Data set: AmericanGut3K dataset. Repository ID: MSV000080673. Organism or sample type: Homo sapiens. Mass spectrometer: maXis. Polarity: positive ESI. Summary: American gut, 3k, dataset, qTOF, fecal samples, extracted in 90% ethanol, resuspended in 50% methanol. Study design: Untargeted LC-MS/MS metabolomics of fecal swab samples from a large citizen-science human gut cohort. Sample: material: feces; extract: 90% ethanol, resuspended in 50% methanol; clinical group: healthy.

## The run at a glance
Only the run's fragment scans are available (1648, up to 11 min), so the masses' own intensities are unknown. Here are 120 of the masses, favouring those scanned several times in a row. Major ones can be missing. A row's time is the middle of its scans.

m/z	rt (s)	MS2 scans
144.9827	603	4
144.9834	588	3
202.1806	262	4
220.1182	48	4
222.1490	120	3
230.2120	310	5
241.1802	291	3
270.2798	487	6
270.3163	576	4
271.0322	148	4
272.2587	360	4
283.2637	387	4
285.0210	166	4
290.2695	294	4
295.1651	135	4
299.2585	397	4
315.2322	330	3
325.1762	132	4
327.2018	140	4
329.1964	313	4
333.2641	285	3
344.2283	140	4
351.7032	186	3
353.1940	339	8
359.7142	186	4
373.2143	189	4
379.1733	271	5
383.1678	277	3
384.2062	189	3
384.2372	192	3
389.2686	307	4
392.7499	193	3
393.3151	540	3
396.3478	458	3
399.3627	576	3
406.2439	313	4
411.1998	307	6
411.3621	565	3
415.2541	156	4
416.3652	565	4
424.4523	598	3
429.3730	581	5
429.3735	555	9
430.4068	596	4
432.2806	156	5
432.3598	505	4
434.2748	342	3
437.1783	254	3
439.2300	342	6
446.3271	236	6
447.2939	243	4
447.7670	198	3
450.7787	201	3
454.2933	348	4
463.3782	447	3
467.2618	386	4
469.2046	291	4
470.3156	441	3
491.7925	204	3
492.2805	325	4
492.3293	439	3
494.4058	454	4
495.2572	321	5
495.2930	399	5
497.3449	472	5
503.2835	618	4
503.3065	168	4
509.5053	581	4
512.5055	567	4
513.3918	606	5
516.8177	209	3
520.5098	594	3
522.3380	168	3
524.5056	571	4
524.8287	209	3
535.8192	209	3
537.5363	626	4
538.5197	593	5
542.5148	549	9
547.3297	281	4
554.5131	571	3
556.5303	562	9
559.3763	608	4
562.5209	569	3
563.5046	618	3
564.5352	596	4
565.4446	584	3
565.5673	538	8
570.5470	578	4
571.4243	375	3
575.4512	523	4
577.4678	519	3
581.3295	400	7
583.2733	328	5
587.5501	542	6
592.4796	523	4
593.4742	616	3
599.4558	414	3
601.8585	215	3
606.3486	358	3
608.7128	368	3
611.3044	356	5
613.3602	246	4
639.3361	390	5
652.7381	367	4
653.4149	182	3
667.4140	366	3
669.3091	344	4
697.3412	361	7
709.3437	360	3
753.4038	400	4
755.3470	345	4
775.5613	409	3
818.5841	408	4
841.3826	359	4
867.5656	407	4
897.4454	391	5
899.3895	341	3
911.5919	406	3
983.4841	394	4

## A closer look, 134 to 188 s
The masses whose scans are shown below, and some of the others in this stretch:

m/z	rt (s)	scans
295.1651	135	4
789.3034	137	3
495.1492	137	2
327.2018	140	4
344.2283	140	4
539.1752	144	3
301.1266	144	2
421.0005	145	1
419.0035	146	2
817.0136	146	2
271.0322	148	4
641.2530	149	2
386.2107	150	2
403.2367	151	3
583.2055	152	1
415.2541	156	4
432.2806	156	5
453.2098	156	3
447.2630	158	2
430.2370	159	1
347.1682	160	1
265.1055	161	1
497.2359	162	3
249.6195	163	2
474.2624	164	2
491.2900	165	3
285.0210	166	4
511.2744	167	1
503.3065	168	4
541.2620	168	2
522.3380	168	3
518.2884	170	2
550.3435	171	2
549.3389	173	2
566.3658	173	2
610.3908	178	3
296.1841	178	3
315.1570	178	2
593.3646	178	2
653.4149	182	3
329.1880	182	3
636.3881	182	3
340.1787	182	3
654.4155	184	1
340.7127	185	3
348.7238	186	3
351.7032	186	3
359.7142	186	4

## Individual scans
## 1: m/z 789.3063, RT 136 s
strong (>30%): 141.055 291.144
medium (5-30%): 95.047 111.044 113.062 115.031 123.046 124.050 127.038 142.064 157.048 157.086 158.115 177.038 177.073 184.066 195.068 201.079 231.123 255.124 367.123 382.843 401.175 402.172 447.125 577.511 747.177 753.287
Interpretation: Precursor loses 2 H2O to 753.287. By mass alone: 142.064 C10H8N+, 141.055 C7H9O3+.

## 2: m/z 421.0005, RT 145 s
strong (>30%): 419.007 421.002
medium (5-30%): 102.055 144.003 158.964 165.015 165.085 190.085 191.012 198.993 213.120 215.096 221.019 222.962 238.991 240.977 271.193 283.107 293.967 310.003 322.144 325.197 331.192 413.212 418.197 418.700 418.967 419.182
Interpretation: [M+Na]+ of C12H19Cl3O8; a weak lead is Sucralose, OCC1OC(OC2(CCl)OC(CCl)C(O)C2O)C(O)C(O)C1Cl or something close to it. The selected precursor is its M+2 isotope peak. (p = 0.59)

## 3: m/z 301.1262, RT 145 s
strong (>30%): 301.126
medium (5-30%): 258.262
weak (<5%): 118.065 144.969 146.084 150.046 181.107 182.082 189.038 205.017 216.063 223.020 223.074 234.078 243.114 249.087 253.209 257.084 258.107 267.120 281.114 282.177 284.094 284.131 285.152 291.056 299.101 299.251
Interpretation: Ion formula probably C12H22NaO7+. This ion alone may not settle the call.

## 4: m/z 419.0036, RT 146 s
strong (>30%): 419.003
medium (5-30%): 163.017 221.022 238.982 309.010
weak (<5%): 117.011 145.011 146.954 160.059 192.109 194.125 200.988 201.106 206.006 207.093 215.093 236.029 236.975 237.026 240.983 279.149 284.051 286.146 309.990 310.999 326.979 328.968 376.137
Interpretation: Ion formula probably C12H19Cl3NaO8+. A better scan would help confirm this.

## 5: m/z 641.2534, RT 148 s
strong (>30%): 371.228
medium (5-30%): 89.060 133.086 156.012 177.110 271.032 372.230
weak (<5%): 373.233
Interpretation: By mass alone: 133.086 C6H13O3+, 89.060 C4H9O2+. Often a marker: 133.086 (polyethylene glycol unit), 89.060 (polyethylene glycol unit); isomers are possible.

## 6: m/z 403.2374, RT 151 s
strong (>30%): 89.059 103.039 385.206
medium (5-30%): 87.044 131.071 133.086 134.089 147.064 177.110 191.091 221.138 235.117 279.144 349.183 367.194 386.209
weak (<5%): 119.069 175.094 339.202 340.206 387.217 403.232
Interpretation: Reads as magnesium adduct ion (MgC14H36N4O6Na+). (p = 0.73)

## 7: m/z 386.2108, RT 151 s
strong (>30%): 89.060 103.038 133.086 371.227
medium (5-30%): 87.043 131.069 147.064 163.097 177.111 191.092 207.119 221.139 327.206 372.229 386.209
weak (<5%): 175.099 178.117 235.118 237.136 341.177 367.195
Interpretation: Reads as magnesium adduct ion (MgC13H34N2O9+). (p = 0.74)

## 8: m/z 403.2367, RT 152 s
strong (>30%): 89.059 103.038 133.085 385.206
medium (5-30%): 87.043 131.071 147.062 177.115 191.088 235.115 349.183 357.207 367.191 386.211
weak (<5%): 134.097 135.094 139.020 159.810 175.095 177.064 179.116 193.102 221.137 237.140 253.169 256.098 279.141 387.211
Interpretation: Reads as magnesium adduct ion (MgC14H36N4O6Na+). (p = 0.73)

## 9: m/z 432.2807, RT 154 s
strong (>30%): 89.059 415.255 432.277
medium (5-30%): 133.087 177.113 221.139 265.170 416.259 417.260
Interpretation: [M+NH4]+ of C18H38O10; best candidate, uncertain: Nonaethylene glycol, OCCOCCOCCOCCOCCOCCOCCOCCOCCO. This ion alone may not settle the call. (p = 0.55).
Annotated peaks:
- m/z 89.059 C4H9O2+
- m/z 221.139 C10H21O5+
- m/z 415.255 C18H39O10+ (NH3 lost)
- m/z 432.277 precursor

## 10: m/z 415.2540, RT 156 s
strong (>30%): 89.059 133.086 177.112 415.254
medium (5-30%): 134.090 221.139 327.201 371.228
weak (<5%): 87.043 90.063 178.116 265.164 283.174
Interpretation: Comes out with scan 9, and together they fit one molecule, C18H38O10, as [M+NH4]+ there and [M+H]+ here. Level 2: Nonaethylene glycol | C18H38O10 | [M+H]+ | C(COCCO)OCCOCCOCCOCCOCCOCCOCCO. Class: Organic oxygen compounds / Organooxygen compounds.
Annotated peaks:
- m/z 87.043 C4H7O2+
- m/z 89.059 C4H9O2+ from *CCOCCO
- m/z 133.086 C6H13O3+ from *CCOCCOCCO
- m/z 177.112 C8H17O4+ from *CCOCCOCCOCCO
- m/z 221.139 C10H21O5+ from *CCOCCOCCOCCOCCO
- m/z 265.164 C12H25O6+ from *CCOCCOCCOCCOCCOCCO
- m/z 283.174 C12H27O7+ from *OCCOCCOCCOCCOCCOCCO
- m/z 327.201 C14H31O8+ from *OCCOCCOCCOCCOCCOCCOCCO
- m/z 371.228 C16H35O9+ (C2H4O lost)
- m/z 415.254 precursor

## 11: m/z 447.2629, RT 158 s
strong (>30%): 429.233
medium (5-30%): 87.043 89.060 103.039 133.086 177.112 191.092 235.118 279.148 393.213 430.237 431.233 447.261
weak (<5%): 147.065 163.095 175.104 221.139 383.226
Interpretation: By mass alone: 103.039 C4H7O3+, 89.060 C4H9O2+, 87.043 C4H7O2+.

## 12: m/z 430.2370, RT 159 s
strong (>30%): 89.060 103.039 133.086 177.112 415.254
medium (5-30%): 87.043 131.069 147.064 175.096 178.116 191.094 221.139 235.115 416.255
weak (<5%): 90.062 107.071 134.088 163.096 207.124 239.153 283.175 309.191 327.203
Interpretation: By mass alone: 133.086 C6H13O3+, 103.039 C4H7O3+, 89.060 C4H9O2+, 87.043 C4H7O2+. Often a marker: 133.086 (polyethylene glycol unit), 89.060 (polyethylene glycol unit); isomers are possible.

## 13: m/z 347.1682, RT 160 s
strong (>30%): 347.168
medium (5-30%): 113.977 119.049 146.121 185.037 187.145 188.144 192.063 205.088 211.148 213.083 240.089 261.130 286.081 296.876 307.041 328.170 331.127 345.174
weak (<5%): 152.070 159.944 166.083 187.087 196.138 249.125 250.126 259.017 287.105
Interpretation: Ion formula probably C14H28NaO8+. This ion alone may not settle the call.

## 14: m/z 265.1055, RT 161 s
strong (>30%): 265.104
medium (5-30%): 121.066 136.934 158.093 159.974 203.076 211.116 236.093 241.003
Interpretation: Ion formula probably C12H18NaO5+. This ion alone may not settle the call.

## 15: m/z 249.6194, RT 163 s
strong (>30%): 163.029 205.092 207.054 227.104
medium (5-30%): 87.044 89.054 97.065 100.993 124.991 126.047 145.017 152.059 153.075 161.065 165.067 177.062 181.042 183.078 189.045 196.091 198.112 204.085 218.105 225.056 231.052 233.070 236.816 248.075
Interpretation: Unassigned.

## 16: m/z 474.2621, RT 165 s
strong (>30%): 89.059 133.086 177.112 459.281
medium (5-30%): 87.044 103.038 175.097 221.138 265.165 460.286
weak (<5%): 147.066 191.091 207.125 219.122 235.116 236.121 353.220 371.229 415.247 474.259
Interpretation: By mass alone: 133.086 C6H13O3+, 103.038 C4H7O3+, 89.059 C4H9O2+, 87.044 C4H7O2+. Often a marker: 133.086 (polyethylene glycol unit), 89.059 (polyethylene glycol unit); isomers are possible.

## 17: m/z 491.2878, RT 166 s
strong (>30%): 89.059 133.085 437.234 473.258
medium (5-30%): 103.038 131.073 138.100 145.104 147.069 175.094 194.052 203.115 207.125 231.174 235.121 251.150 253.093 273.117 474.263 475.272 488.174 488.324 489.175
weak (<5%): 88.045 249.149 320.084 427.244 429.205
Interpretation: By mass alone: 103.038 C4H7O3+, 89.059 C4H9O2+. Often a marker: 89.059 (polyethylene glycol unit); isomers are possible.

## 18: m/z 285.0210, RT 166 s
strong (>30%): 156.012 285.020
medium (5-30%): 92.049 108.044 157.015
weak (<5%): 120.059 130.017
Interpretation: [M+H]+ of C10H9ClN4O2S, probably Sulfachloropyridazine, Nc1ccc(S(=O)(=O)Nc2ccc(Cl)nn2)cc1. (p = 0.90). Class: Benzene and substituted derivatives.
Annotated peaks:
- m/z 92.049 C6H6N+ from *c1ccc(N)cc1
- m/z 108.044 C6H6NO+ (C4H4ClN3OS lost)
- m/z 156.012 C6H6NO2S+ from *S(=O)(=O)c1ccc(N)cc1
- m/z 285.020 precursor
Possible structures for C10H9ClN4O2S [M+H]+ (probability):
- Sulfachloropyridazine, Nc1ccc(S(=O)(=O)Nc2ccc(Cl)nn2)cc1, p=0.90
- Sulfaclozine, Nc1ccc(S(=O)(=O)Nc2cncc(Cl)n2)cc1, p=0.04
- something else, p=0.06

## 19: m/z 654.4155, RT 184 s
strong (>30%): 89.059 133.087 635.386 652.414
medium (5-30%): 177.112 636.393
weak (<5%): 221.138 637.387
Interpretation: By mass alone: 133.087 C6H13O3+, 89.059 C4H9O2+. Often a marker: 133.087 (polyethylene glycol unit), 89.059 (polyethylene glycol unit); isomers are possible.

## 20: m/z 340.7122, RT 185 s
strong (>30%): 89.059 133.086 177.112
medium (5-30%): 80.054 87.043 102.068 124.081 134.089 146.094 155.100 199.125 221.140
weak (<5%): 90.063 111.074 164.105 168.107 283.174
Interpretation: By mass alone: 133.086 C6H13O3+, 89.059 C4H9O2+, 87.043 C4H7O2+. Often a marker: 133.086 (polyethylene glycol unit), 89.059 (polyethylene glycol unit); isomers are possible.

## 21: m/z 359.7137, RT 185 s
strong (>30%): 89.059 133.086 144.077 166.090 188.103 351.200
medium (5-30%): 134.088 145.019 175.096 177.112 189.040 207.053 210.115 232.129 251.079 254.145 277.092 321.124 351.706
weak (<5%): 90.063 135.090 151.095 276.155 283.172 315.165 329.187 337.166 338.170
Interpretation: By mass alone: 133.086 C6H13O3+, 89.059 C4H9O2+. Often a marker: 133.086 (polyethylene glycol unit), 89.059 (polyethylene glycol unit); isomers are possible.

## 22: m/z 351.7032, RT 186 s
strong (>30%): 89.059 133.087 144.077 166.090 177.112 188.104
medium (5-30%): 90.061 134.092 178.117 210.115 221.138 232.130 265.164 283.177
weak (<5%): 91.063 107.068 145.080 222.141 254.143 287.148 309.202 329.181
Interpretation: By mass alone: 133.087 C6H13O3+, 89.059 C4H9O2+. Often a marker: 133.087 (polyethylene glycol unit), 89.059 (polyethylene glycol unit); isomers are possible.

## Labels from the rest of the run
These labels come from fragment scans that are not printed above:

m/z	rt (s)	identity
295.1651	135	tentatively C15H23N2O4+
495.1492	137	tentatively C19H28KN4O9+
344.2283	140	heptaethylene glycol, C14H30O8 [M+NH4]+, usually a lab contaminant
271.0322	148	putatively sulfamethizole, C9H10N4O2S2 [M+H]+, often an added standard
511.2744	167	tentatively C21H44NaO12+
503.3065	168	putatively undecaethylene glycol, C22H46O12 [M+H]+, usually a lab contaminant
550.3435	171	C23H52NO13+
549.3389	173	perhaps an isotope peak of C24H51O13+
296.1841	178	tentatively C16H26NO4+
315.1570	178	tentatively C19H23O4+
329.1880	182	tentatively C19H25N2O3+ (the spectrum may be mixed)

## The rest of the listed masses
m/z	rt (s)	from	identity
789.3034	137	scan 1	unlabelled
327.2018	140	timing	probably [M+H]+ of the molecule that gives 344.2283 (heptaethylene glycol), usually a lab contaminant
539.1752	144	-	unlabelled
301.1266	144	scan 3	tentatively C12H22NaO7+
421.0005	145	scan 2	perhaps an isotope peak of C12H19Cl3NaO8+
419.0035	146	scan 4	tentatively C12H19Cl3NaO8+
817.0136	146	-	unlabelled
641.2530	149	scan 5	unlabelled
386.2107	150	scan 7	probably a magnesium adduct ion
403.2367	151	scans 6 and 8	probably a magnesium adduct ion
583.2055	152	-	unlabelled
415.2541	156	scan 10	putatively Nonaethylene glycol, C18H38O10 [M+H]+, usually a lab contaminant
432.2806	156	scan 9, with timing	probably [M+NH4]+ of the molecule that gives 415.2541 (putatively Nonaethylene glycol), usually a lab contaminant
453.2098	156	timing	probably [M+K]+ of the molecule that gives 415.2541 (putatively Nonaethylene glycol), usually a lab contaminant
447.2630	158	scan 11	unlabelled
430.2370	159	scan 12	unlabelled
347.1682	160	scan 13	tentatively C14H28NaO8+
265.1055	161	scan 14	tentatively C12H18NaO5+
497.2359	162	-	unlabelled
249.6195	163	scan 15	unlabelled
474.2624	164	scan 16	unlabelled
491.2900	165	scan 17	unlabelled
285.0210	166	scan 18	likely Sulfachloropyridazine, C10H9ClN4O2S [M+H]+, often an added standard
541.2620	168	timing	probably [M+K]+ of the molecule that gives 503.3065 (putatively undecaethylene glycol), usually a lab contaminant
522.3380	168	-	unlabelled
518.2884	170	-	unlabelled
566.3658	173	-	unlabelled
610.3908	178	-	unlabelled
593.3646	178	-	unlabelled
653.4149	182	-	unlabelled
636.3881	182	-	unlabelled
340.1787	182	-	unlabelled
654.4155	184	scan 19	unlabelled
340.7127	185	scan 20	unlabelled
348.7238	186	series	likely a PEG-type polymer or detergent, in a series 44.026 Da apart in neutral mass
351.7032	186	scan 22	unlabelled
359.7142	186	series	likely a PEG-type polymer or detergent, in a series 44.026 Da apart in neutral mass

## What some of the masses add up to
- At 140 s, 2 masses probably come from one molecule, heptaethylene glycol (C14H30O8), usually a lab contaminant: 344.2283 [M+NH4]+ and 327.2018 [M+H]+.
- At 156 s, 3 masses probably come from one molecule, putatively Nonaethylene glycol (C18H38O10), usually a lab contaminant: 415.2541 [M+H]+, 432.2806 [M+NH4]+ and 453.2098 [M+K]+.
- At 168 s, 2 masses probably come from one molecule, putatively undecaethylene glycol (C22H46O12), usually a lab contaminant: 503.3065 [M+H]+ and 541.2620 [M+K]+.